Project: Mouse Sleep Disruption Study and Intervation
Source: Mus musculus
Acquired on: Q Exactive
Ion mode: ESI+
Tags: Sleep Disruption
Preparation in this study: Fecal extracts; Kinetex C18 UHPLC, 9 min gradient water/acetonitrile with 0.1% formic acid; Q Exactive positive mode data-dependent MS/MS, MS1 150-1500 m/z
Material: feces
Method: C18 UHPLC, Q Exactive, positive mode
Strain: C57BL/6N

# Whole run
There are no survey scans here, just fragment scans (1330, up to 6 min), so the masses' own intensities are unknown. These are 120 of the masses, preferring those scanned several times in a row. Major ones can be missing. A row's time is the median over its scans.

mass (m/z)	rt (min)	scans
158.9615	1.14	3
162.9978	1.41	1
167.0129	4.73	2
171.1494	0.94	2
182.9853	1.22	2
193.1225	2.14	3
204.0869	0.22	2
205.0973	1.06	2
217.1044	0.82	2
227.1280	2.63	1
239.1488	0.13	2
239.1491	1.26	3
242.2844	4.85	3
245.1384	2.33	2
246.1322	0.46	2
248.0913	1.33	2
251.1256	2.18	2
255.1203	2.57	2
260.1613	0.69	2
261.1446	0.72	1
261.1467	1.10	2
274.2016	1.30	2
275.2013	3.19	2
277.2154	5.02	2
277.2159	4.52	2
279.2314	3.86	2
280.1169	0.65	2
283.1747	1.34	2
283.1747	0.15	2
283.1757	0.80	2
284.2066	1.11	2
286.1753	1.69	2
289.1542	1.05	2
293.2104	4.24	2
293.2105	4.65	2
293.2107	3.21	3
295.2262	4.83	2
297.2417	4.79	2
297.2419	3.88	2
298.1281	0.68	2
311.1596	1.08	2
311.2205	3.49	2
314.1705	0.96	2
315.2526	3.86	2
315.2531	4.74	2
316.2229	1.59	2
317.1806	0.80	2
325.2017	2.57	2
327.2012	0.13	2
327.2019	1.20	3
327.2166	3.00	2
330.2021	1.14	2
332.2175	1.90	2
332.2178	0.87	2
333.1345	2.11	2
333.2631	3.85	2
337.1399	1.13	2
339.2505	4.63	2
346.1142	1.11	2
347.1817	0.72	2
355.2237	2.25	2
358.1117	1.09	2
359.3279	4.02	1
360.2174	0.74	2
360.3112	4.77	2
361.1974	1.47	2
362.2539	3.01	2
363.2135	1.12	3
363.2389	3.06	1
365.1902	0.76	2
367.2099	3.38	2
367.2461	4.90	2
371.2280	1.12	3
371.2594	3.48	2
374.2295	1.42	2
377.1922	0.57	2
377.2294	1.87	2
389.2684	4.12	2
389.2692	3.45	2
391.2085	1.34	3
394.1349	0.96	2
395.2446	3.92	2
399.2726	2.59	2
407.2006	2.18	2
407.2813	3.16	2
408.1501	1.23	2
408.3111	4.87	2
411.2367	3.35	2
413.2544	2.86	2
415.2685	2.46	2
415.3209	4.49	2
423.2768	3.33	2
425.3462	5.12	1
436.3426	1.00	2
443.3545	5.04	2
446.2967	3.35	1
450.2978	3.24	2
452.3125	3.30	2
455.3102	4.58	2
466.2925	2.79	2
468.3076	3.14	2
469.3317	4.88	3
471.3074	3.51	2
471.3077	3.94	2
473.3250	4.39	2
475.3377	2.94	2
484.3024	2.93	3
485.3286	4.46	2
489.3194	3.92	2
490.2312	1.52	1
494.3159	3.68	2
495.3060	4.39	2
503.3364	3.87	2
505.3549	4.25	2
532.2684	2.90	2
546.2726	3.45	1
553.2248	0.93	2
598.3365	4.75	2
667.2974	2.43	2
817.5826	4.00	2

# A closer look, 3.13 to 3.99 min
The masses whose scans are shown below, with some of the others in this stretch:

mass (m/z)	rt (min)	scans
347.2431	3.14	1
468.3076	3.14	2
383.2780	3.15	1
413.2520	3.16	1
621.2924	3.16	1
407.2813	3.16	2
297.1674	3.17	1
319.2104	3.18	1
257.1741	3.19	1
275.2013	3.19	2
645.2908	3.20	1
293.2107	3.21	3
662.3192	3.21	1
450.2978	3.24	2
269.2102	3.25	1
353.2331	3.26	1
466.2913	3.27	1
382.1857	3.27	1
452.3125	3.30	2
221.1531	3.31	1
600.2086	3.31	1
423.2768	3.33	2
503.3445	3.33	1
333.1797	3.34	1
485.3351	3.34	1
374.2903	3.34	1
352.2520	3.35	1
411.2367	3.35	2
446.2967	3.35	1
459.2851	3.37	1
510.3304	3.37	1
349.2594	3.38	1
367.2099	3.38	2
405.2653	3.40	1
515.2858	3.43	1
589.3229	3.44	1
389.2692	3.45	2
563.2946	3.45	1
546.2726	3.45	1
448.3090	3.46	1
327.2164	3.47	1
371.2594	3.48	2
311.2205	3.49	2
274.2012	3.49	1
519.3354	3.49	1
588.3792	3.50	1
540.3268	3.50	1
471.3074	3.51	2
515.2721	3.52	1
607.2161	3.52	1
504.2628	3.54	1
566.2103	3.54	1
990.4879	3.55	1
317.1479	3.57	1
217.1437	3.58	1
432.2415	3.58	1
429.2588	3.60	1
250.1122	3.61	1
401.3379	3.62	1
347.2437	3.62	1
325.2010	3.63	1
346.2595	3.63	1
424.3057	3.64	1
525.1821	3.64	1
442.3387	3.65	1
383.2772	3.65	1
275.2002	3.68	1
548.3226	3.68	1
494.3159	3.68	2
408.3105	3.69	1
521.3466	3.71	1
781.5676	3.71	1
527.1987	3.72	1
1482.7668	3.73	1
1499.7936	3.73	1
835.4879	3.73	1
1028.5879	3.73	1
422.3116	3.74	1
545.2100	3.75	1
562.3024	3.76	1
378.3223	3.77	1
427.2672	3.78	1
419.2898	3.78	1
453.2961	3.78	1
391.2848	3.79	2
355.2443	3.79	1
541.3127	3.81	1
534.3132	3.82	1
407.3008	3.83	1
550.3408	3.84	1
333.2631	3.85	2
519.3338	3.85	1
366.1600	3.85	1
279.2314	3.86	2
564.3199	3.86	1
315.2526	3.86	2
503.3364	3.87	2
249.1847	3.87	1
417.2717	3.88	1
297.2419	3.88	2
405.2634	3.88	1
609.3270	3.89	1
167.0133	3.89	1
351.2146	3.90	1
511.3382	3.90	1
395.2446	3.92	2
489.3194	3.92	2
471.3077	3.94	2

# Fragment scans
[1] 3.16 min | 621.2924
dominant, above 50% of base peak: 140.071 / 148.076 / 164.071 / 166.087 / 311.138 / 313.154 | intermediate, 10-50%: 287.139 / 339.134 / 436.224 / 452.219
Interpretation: Likely formula C33H40N4O8 ([M+H]+, ion C33H41N4O8+). (p = 0.98). Class: Tetrapyrroles and derivatives.
Fragment ions:
  452.219: C25H30N3O5+ (loss of C8H11NO3)
  436.224: C25H30N3O4+ (loss of C8H11NO4)
  339.134: C19H19N2O4+
  313.154: C18H21N2O3+
  311.138: C18H19N2O3+
  287.139: C16H19N2O3+
  166.087: C9H12NO2+
  164.071: C9H10NO2+
  148.076: C9H10NO+
  140.071: C7H10NO2+

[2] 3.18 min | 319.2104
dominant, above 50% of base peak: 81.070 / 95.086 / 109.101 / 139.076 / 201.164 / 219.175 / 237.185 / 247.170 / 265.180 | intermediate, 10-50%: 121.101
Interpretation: Likely formula C16H30O6 ([M+H]+, ion C16H31O6+). (p = 1.00). Class: Fatty Acyls.
Fragment ions:
  265.180: C16H25O3+ (loss of 3 H2O)
  247.170: C16H23O2+
  237.185: C15H25O2+
  219.175: C15H23O+
  201.164: C15H21+
  139.076: C8H11O2+
  109.101: C8H13+
  95.086: C7H11+
  81.070: C6H9+
Possible structures for C16H30O6 [M+H]+ (probability):
  7,8-dihydroxyhexadecanedioic acid, O=C(O)CCCCCCCC(O)C(O)CCCCCC(=O)O, p=0.23
  none of these, p=0.77

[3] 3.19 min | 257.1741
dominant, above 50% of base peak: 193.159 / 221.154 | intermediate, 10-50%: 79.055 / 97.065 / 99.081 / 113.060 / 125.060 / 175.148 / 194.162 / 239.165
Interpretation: Composition C14H25O4+; not identified further. (p = 1.00).
Fragment ions:
  239.165: C14H23O3+ (loss of H2O)
  221.154: C14H21O2+ (loss of 2 H2O)
  193.159: C13H21O+ (loss of CH2O2 + H2O)
  175.148: C13H19+
  125.060: C7H9O2+ (loss of C7H16O2)
  113.060: C6H9O2+ (loss of C8H16O2)
  99.081: C6H11O+ (loss of C8H14O3)
  97.065: C6H9O+ (loss of C8H16O3)
  79.055: C6H7+ (loss of C8H18O4)

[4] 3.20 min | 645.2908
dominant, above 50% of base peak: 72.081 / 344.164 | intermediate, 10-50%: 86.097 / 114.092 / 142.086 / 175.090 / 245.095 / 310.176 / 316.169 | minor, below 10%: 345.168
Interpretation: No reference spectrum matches. No confident formula. By mass alone: 142.086 C7H12NO2+, 114.092 C6H12NO+, 86.097 C5H12N+, 72.081 C4H10N+. Often a marker: 86.097 (leucine or isoleucine immonium); isomers are possible.

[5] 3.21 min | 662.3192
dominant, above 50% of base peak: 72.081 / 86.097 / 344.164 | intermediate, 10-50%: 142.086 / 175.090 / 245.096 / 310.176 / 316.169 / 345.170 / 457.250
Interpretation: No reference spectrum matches. No confident formula. By mass alone: 142.086 C7H12NO2+, 86.097 C5H12N+, 72.081 C4H10N+. Often a marker: 86.097 (leucine or isoleucine immonium); isomers are possible.

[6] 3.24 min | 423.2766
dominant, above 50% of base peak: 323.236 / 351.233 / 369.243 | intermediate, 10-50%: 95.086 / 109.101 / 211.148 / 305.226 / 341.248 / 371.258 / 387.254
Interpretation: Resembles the [M+H]+ spectrum of 3a-7,12-diketo-cholanic-acid (CC(CCC(=O)O)C1CCC2C3C(=O)CC4CC(O)CCC4(C)C3CC(=O)C12C, m/z 405.2636); the precursor differs by +H2O. Ion formula C24H39O6+. Treat the relationship as a lead only.
Fragment ions:
  387.254: C24H35O4+ (loss of 2 H2O)
  369.243: C24H33O3+ (loss of 3 H2O)
  351.233: C24H31O2+
  341.248: C23H33O2+
  323.236: C23H31O+
  305.226: C23H29+
  211.148: C16H19+
  109.101: C8H13+
  95.086: C7H11+

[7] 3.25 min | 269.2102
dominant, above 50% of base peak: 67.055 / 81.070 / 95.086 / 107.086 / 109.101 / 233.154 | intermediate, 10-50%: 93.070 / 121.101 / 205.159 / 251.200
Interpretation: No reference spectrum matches. No confident formula. Losses from the precursor: H2O to 251.200. By mass alone: 109.101 C8H13+, 107.086 C8H11+, 95.086 C7H11+, 93.070 C7H9+, 81.070 C6H9+, 67.055 C5H7+.

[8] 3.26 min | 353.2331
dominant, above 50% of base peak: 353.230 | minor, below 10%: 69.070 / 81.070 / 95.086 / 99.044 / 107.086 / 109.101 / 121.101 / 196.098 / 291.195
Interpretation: Level 4: C20H33O5+.
Fragment ions:
  353.230: C20H33O5+ precursor
  291.195: C18H27O3+ (loss of C2H6O2)
  109.101: C8H13+
  107.086: C8H11+
  99.044: C5H7O2+
  95.086: C7H11+
  81.070: C6H9+
  69.070: C5H9+

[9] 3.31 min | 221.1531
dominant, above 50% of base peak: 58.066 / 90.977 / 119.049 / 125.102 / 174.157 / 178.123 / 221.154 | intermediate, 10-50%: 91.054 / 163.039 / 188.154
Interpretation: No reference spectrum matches. No confident formula. By mass alone: 91.054 C7H7+, 58.066 C3H8N+. Often a marker: 91.054 (benzyl or tropylium); isomers are possible.

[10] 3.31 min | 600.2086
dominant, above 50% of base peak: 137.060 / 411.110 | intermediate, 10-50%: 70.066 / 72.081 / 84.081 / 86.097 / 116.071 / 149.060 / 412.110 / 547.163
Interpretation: Composition C30H34NO12+; not identified further. (p = 0.94).
Fragment ions:
  547.163: C30H27O10+ (loss of 2 H2O + NH3)
  411.110: C22H19O8+ (loss of C8H15NO4)
  149.060: C9H9O2+
  137.060: C8H9O2+

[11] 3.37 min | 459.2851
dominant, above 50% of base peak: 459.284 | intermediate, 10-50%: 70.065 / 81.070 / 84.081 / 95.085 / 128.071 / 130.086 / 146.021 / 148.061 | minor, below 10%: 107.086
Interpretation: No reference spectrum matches. No confident formula. By mass alone: 128.071 C6H10NO2+, 107.086 C8H11+, 95.085 C7H11+, 84.081 C5H10N+, 81.070 C6H9+, 70.065 C4H8N+. Often a marker: 84.081 (lysine or pipecolate immonium), 70.065 (proline immonium); isomers are possible.

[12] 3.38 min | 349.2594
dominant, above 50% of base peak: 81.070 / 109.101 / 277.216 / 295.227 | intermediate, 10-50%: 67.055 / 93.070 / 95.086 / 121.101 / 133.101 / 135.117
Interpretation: Likely formula C18H36O6 ([M+H]+, ion C18H37O6+). (p = 0.95).
Fragment ions:
  295.227: C18H31O3+ (loss of 3 H2O)
  277.216: C18H29O2+
  135.117: C10H15+
  133.101: C10H13+
  109.101: C8H13+
  95.086: C7H11+
  93.070: C7H9+
  81.070: C6H9+
  67.055: C5H7+
Possible structures for C18H36O6 [M+H]+ (probability):
  9,10,12,13-Tetrahydroxyoctadecanoic acid, CCCCCC(O)C(O)CC(O)C(O)CCCCCCCC(=O)O, p=0.23
  Tetrasclerol E, CCCC(O)C(O)CCC(O)C(O)CCCCCCCCC(=O)O, p=0.04
  none of these, p=0.73

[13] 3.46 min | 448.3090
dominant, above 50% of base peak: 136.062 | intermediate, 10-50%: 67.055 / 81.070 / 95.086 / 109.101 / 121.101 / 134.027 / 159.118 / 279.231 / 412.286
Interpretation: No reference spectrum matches. No confident formula. By mass alone: 159.118 C12H15+, 136.062 C5H6N5+, 109.101 C8H13+, 95.086 C7H11+, 81.070 C6H9+, 67.055 C5H7+. Often a marker: 136.062 (protonated adenine); isomers are possible.

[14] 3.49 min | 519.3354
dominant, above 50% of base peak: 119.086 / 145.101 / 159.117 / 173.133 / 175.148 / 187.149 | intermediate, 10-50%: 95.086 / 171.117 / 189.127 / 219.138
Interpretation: Likely formula C30H46O7 ([M+H]+, ion C30H47O7+). (p = 0.91).
Fragment ions:
  219.138: C14H19O2+
  189.127: C13H17O+
  187.149: C14H19+
  175.148: C13H19+
  173.133: C13H17+
  171.117: C13H15+
  159.117: C12H15+
  145.101: C11H13+
  119.086: C9H11+
  95.086: C7H11+

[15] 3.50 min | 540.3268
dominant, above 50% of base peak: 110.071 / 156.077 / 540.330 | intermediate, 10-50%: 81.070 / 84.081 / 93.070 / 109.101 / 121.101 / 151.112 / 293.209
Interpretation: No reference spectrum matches. No confident formula. By mass alone: 110.071 C5H8N3+, 109.101 C8H13+, 93.070 C7H9+, 84.081 C5H10N+, 81.070 C6H9+. Often a marker: 110.071 (histidine immonium), 84.081 (lysine or pipecolate immonium); isomers are possible.

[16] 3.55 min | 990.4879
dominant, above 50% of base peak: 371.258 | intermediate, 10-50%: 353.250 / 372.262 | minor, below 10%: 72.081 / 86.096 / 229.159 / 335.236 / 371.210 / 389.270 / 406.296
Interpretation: Composition C48H80NO16S2+; not identified further. (p = 0.91). Class: Steroids and steroid derivatives. This ion alone may not settle the call.
Fragment ions:
  406.296: C24H40NO4+
  389.270: C24H37O4+
  371.258: C24H35O3+
  353.250: C21H37O2S+
  335.236: C24H31O+
  229.159: C16H21O+
  86.096: C5H12N+

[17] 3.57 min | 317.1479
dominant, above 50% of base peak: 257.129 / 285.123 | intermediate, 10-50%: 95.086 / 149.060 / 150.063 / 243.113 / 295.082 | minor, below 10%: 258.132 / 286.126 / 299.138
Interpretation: Likely formula C17H20N2O4 ([M+H]+, ion C17H21N2O4+). (p = 0.81).
Fragment ions:
  299.138: C17H19N2O3+ (loss of H2O)
  285.123: C16H17N2O3+ (loss of CH4O)
  257.129: C15H17N2O2+ (loss of C2H4O2)
  243.113: C14H15N2O2+ (loss of C3H6O2)
  149.060: C9H9O2+ (loss of C8H12N2O2)
  95.086: C7H11+

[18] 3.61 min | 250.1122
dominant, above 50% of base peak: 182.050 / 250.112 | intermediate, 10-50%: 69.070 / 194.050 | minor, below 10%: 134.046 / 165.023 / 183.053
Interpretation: Composition C11H16N5S+; not identified further. (p = 1.00).
Fragment ions:
  250.112: C11H16N5S+ precursor
  194.050: C7H8N5S+ (loss of C4H8)
  182.050: C6H8N5S+ (loss of C5H8)
  69.070: C5H9+ (loss of C6H7N5S)

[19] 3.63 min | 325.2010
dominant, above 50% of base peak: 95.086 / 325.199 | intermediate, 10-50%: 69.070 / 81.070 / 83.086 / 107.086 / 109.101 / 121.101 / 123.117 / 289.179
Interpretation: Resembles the [M+H-H2O]+ spectrum of FA 18:2;O3 (m/z 311.2217); the precursor differs by +O -H2. That gives C18H29O5+. The link is tentative.
Fragment ions:
  325.199: C18H29O5+ precursor
  289.179: C18H25O3+ (loss of 2 H2O)
  123.117: C9H15+
  109.101: C8H13+
  107.086: C8H11+
  95.086: C7H11+
  83.086: C6H11+
  81.070: C6H9+
  69.070: C5H9+

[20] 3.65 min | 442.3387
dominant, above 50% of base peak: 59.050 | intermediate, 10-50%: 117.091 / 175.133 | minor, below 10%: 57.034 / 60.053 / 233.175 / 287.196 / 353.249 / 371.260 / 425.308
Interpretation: [M+NH4]+ of C21H44O8, probably PPG (7), CC(O)COC(C)COC(C)COC(C)COC(C)COC(C)COC(C)CO. (p = 0.84). Class: Organooxygen compounds.
Fragment ions:
  233.175: C12H25O4+
  175.133: C9H19O3+
  117.091: C6H13O2+
  59.050: C3H7O+
  57.034: C3H5O+
Possible structures for C21H44O8 [M+NH4]+ (probability):
  PPG (7), CC(O)COC(C)COC(C)COC(C)COC(C)COC(C)COC(C)CO, p=0.84
  CC(O)COCC(C)OCC(C)OCC(C)OCC(C)OCC(C)OCC(C)O, p=0.03
  none of these, p=0.13

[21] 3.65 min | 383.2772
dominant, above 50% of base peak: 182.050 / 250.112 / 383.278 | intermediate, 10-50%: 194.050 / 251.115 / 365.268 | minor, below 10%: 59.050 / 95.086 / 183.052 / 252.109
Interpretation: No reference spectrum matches. No confident formula. Losses from the precursor: H2O to 365.268. By mass alone: 95.086 C7H11+, 59.050 C3H7O+.

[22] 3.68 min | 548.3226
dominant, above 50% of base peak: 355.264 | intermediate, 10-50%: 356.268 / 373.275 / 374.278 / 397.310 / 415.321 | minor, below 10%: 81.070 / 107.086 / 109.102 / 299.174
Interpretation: Ion formula probably C27H50NO8S+. A better scan would help confirm this. (p = 0.54).
Fragment ions:
  373.275: C24H37O3+
  355.264: C24H35O2+
  109.102: C8H13+
  107.086: C8H11+
  81.070: C6H9+

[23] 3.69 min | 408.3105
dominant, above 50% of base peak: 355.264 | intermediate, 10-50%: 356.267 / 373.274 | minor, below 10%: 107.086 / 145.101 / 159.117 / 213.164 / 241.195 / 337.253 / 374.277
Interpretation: Tentatively 7alpha-hydroxy-3-oxo-5beta-cholan-24-oate, CC(CCC(=O)O)C1CCC2C3C(O)CC4CC(=O)CCC4(C)C3CCC12C or a related isomer (C24H38O4, [M+NH4]+). (p = 0.69). Class: Steroids and steroid derivatives.
Fragment ions:
  373.274: C24H37O3+ (loss of H2O + NH3)
  355.264: C24H35O2+ (loss of 2 H2O + NH3)
  337.253: C24H33O+
  213.164: C16H21+
  159.117: C12H15+
  145.101: C11H13+
  107.086: C8H11+

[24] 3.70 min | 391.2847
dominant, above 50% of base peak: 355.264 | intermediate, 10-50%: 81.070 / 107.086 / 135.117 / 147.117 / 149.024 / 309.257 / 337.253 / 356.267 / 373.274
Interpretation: Likely 12-Ketolithocholic acid, CC(CCC(=O)O)C1CCC2C3CCC4CC(O)CCC4(C)C3CC(=O)C12C or a close isomer (C24H38O4, [M+H]+). (p = 0.73).
Fragment ions:
  373.274: C24H37O3+ (loss of H2O)
  355.264: C24H35O2+ (loss of 2 H2O)
  337.253: C24H33O+ (loss of 3 H2O)
  309.257: C23H33+
  149.024: C8H5O3+
  147.117: C11H15+
  135.117: C10H15+
  107.086: C8H11+
  81.070: C6H9+
Possible structures for C24H38O4 [M+H]+ (probability):
  12-Ketolithocholic acid, CC(CCC(=O)O)C1CCC2C3CCC4CC(O)CCC4(C)C3CC(=O)C12C, p=0.28
  3beta-Hydroxy-11-oxo-5beta-cholan-24-oic Acid, CC(CCC(=O)O)C1CCC2C3CCC4CC(O)CCC4(C)C3C(=O)CC12C, p=0.12
  3alpha,7beta-Dihydroxy-5beta-chol-22-en-24-oic Acid, CC(C=CC(=O)O)C1CCC2C3C(O)CC4CC(O)CCC4(C)C3CCC12C, p=0.06
  7beta-Hydroxy-12-oxo-5beta-cholan-24-oic Acid, CC(CCC(=O)O)C1CCC2C3C(O)CC4CCCCC4(C)C3CC(=O)C12C, p=0.05
  none of these, p=0.49

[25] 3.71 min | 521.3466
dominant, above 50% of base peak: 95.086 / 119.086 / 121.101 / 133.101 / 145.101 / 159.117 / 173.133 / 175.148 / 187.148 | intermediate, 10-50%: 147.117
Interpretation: Likely formula C30H48O7 ([M+H]+, ion C30H49O7+). (p = 0.98).
Fragment ions:
  187.148: C14H19+
  175.148: C13H19+
  173.133: C13H17+
  159.117: C12H15+
  147.117: C11H15+
  145.101: C11H13+
  133.101: C10H13+
  119.086: C9H11+
  95.086: C7H11+

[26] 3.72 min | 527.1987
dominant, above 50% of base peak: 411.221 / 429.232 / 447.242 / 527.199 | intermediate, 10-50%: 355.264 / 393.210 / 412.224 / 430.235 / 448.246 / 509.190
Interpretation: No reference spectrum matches. Ranked ion formulas (unconfirmed): C23H35N4O6S2+ 0.10. Losses from the precursor: H2O to 509.190, SO3 to 447.242.

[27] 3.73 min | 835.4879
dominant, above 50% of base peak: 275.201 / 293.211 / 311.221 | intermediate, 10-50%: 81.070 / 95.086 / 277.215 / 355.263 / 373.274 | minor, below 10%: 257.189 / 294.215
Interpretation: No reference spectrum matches. No confident formula. By mass alone: 95.086 C7H11+, 81.070 C6H9+.

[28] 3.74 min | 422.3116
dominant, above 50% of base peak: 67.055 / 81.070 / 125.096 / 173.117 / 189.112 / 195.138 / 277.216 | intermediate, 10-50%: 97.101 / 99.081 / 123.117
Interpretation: Probably MG 18:1;O3, C21H40O7, as [M+NH4]+. (p = 0.84).
Fragment ions:
  277.216: C18H29O2+
  195.138: C12H19O2+
  189.112: C9H17O4+
  173.117: C9H17O3+
  125.096: C8H13O+
  123.117: C9H15+
  99.081: C6H11O+
  97.101: C7H13+
  81.070: C6H9+
  67.055: C5H7+

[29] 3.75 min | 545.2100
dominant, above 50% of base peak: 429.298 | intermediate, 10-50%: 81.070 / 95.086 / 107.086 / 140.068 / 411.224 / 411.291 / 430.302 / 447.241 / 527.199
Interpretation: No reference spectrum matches. No confident formula. Losses from the precursor: H2O to 527.199. By mass alone: 107.086 C8H11+, 95.086 C7H11+, 81.070 C6H9+.

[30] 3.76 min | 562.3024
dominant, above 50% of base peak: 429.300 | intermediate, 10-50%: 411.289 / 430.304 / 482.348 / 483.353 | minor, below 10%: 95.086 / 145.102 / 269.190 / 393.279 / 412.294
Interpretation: Ion formula probably C27H48NO9S+. A better scan would help confirm this.

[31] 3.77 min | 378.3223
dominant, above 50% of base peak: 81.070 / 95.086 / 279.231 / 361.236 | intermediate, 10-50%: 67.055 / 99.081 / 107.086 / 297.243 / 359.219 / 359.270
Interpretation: Ion formula probably C20H44NO5+. A better scan would help confirm this. (p = 0.75).
Fragment ions:
  297.243: C18H33O3+
  279.231: C18H31O2+
  107.086: C8H11+
  99.081: C6H11O+
  95.086: C7H11+
  81.070: C6H9+
  67.055: C5H7+

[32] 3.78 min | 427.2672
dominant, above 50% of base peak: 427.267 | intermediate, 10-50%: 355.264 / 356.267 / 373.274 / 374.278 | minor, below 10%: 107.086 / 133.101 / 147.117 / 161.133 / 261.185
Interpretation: Elutes with scan 28, and together they fit one molecule, C21H40O7, as [M+NH4]+ there and [M+Na]+ here. The ion is then C21H40NaO7+.

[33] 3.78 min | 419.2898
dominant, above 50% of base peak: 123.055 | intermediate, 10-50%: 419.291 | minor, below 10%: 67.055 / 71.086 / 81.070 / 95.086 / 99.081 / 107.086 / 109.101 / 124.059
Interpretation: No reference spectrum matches. Ranked ion formulas (unconfirmed): C24H39N2O4+ 0.66. Under C24H39N2O4+: fragments: 123.055 C6H7N2O+, 109.101 C8H13+, 107.086 C8H11+, 99.081 C6H11O+, 95.086 C7H11+, 81.070 C6H9+, 71.086 C5H11+, 67.055 C5H7+.

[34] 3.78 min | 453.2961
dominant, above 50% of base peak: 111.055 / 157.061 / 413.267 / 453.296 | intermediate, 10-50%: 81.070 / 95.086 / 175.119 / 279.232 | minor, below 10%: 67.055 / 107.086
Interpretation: Composition C24H41N2O6+; not identified further. A better scan would help confirm this. (p = 0.90).
Fragment ions:
  453.296: C24H41N2O6+ precursor
  413.267: C21H37N2O6+ (loss of C3H4)
  279.232: C18H31O2+ (loss of C6H10N2O4)
  157.061: C6H9N2O3+
  111.055: C5H7N2O+
  107.086: C8H11+
  95.086: C7H11+
  81.070: C6H9+
  67.055: C5H7+

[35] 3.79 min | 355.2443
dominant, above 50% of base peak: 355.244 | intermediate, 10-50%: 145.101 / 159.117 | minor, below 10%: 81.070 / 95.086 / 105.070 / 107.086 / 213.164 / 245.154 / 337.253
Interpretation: Ion formula probably C18H36NaO5+. This ion alone may not settle the call. (p = 0.67).
Fragment ions:
  355.244: C18H36NaO5+ precursor
  213.164: C16H21+
  159.117: C12H15+
  145.101: C11H13+
  107.086: C8H11+
  105.070: C8H9+
  95.086: C7H11+
  81.070: C6H9+

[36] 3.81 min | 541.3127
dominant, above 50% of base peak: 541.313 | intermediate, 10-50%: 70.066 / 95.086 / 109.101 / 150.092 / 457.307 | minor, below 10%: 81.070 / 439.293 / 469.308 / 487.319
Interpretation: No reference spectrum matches. No confident formula. By mass alone: 150.092 C9H12NO+, 109.101 C8H13+, 95.086 C7H11+, 81.070 C6H9+, 70.066 C4H8N+. Often a marker: 70.066 (proline immonium); isomers are possible.

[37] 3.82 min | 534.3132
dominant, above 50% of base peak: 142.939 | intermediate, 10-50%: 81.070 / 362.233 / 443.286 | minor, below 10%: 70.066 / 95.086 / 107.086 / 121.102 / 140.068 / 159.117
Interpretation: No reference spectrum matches. No confident formula. By mass alone: 159.117 C12H15+, 107.086 C8H11+, 95.086 C7H11+, 81.070 C6H9+, 70.066 C4H8N+.

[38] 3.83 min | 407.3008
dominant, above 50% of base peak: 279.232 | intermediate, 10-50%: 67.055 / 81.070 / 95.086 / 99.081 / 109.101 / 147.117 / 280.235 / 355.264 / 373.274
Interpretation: Likely formula C21H42O7 ([M+H]+, ion C21H43O7+). (p = 0.75).
Fragment ions:
  279.232: C18H31O2+
  147.117: C11H15+
  109.101: C8H13+
  99.081: C6H11O+
  95.086: C7H11+
  81.070: C6H9+
  67.055: C5H7+

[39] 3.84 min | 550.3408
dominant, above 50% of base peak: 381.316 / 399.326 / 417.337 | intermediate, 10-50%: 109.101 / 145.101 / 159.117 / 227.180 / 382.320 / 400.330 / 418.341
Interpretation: Likely formula C27H48O8S ([M+NH4]+, ion C27H52NO8S+).

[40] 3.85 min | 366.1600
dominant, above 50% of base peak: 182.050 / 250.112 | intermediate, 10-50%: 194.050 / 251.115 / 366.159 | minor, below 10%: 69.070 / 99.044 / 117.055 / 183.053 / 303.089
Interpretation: Likely formula C16H23N5O3S ([M+H]+, ion C16H24N5O3S+). (p = 0.95).
Fragment ions:
  366.159: C16H24N5O3S+ precursor
  250.112: C11H16N5S+ (loss of C5H8O3)
  194.050: C7H8N5S+ (loss of C9H16O3)
  182.050: C6H8N5S+ (loss of C10H16O3)
  117.055: C5H9O3+
Possible structures for C16H23N5O3S [M+H]+ (probability):
  CSc1nc(NCC=C(C)C)c2ncn(C3CC(O)C(CO)O3)c2n1 (in silico), p=0.19
  none of these, p=0.81

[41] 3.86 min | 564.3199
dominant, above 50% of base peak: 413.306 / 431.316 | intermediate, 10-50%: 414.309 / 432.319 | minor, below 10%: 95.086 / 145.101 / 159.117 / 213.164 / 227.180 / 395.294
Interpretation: Likely formula C27H46O9S ([M+NH4]+, ion C27H50NO9S+).

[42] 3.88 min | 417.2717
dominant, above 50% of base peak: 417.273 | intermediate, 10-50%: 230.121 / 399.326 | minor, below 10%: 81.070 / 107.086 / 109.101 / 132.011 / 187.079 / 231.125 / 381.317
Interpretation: Composition C22H38N2NaO4+; not identified further. This ion alone may not settle the call.

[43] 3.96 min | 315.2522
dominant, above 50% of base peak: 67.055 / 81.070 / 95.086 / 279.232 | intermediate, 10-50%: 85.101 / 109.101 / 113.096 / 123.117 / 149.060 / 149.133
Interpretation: Likely formula C18H34O4 ([M+H]+, ion C18H35O4+). (p = 0.92). Class: Fatty Acyls.
Fragment ions:
  279.232: C18H31O2+ (loss of 2 H2O)
  149.133: C11H17+
  123.117: C9H15+ (loss of C9H20O4)
  113.096: C7H13O+
  109.101: C8H13+
  95.086: C7H11+
  85.101: C6H13+
  81.070: C6H9+
  67.055: C5H7+

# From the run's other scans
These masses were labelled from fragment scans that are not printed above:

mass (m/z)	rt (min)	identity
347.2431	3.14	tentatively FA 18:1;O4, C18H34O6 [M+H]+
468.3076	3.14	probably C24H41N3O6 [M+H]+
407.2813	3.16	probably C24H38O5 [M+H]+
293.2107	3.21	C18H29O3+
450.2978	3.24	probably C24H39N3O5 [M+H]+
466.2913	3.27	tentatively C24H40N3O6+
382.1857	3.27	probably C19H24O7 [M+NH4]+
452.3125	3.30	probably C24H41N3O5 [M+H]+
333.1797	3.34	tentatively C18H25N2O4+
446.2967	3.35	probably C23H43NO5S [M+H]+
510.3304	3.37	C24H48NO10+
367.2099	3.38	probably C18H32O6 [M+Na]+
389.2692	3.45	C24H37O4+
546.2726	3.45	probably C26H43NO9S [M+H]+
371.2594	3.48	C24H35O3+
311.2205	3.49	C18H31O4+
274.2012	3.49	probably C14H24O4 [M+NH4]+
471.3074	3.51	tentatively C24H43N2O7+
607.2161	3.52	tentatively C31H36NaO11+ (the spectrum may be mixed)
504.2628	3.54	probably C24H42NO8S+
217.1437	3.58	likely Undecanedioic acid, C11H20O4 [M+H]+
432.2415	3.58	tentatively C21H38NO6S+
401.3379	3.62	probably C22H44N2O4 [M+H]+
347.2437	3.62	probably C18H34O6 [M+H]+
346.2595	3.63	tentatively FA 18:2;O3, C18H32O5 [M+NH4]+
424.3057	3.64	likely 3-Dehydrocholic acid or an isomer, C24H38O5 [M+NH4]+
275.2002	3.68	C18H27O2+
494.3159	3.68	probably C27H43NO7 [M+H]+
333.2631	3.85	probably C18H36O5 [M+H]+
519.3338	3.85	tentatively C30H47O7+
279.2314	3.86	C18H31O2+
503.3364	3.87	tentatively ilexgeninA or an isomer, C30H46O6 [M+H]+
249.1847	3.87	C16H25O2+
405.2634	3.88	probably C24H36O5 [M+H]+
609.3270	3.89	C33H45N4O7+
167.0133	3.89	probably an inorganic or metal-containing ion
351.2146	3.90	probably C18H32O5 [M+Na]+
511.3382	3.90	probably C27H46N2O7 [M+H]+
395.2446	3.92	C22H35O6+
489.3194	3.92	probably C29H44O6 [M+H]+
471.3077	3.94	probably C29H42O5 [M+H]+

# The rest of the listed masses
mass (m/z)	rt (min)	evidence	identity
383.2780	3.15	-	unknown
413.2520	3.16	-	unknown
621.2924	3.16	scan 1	probably C33H40N4O8 [M+H]+
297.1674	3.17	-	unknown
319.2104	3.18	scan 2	probably C16H30O6 [M+H]+
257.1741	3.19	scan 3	C14H25O4+
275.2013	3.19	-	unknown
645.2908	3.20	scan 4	unknown
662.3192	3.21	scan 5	unknown
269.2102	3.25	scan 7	unknown
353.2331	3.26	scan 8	C20H33O5+
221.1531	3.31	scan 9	unknown
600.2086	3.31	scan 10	C30H34NO12+
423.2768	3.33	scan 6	C24H39O6+
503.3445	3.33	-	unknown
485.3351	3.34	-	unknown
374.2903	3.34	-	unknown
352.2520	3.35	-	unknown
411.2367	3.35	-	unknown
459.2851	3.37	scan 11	unknown
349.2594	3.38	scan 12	probably C18H36O6 [M+H]+
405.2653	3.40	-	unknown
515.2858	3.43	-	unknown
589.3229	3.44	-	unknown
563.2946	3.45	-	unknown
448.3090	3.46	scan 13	unknown
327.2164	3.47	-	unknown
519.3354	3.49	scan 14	probably C30H46O7 [M+H]+
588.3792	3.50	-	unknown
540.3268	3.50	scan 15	unknown
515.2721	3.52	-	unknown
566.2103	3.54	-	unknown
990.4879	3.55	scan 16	probably C48H80NO16S2+
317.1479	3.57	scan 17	probably C17H20N2O4 [M+H]+
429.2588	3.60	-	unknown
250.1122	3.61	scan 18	C11H16N5S+
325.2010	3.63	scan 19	C18H29O5+
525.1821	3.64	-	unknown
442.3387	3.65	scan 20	likely PPG (7), C21H44O8 [M+NH4]+, usually a lab contaminant
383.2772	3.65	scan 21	unknown
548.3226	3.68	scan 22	tentatively C27H50NO8S+
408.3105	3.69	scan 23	tentatively 7alpha-hydroxy-3-oxo-5beta-cholan-24-oate or an isomer, C24H38O4 [M+NH4]+
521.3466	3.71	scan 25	probably C30H48O7 [M+H]+
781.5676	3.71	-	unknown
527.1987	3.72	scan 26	unknown
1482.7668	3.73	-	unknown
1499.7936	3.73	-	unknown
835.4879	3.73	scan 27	unknown
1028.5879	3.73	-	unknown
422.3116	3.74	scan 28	likely MG 18:1;O3, C21H40O7 [M+NH4]+
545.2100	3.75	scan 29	unknown
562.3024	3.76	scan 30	tentatively C27H48NO9S+
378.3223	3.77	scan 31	tentatively C20H44NO5+
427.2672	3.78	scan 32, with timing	probably [M+Na]+ of the molecule that gives 422.3116 (likely MG 18:1;O3)
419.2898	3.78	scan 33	unknown
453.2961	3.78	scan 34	probably C24H41N2O6+
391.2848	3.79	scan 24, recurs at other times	likely 12-Ketolithocholic acid or an isomer, C24H38O4 [M+H]+ (perhaps background, or a peak's tail)
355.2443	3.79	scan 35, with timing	probably [M+Na]+ of the molecule that gives 333.2631 (C18H36O5)
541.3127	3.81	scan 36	unknown
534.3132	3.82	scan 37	unknown
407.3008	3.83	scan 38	probably C21H42O7 [M+H]+
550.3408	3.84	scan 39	probably C27H48O8S [M+NH4]+
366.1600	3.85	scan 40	probably C16H23N5O3S [M+H]+
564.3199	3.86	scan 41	probably C27H46O9S [M+NH4]+
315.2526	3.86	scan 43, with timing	probably [M+H-H2O]+ of the molecule that gives 333.2631 (C18H36O5)
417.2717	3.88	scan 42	probably C22H38N2NaO4+
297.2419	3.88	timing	probably [M+H-2H2O]+ of the molecule that gives 333.2631 (C18H36O5)

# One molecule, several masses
- At 3.74 min, 2 masses probably come from one molecule, likely MG 18:1;O3 (C21H40O7): 422.3116 [M+NH4]+ and 427.2672 [M+Na]+.
- At 3.85 min, 4 masses probably come from one molecule, C18H36O5: 333.2631 [M+H]+, 355.2443 [M+Na]+, 315.2526 [M+H-H2O]+ and 297.2419 [M+H-2H2O]+.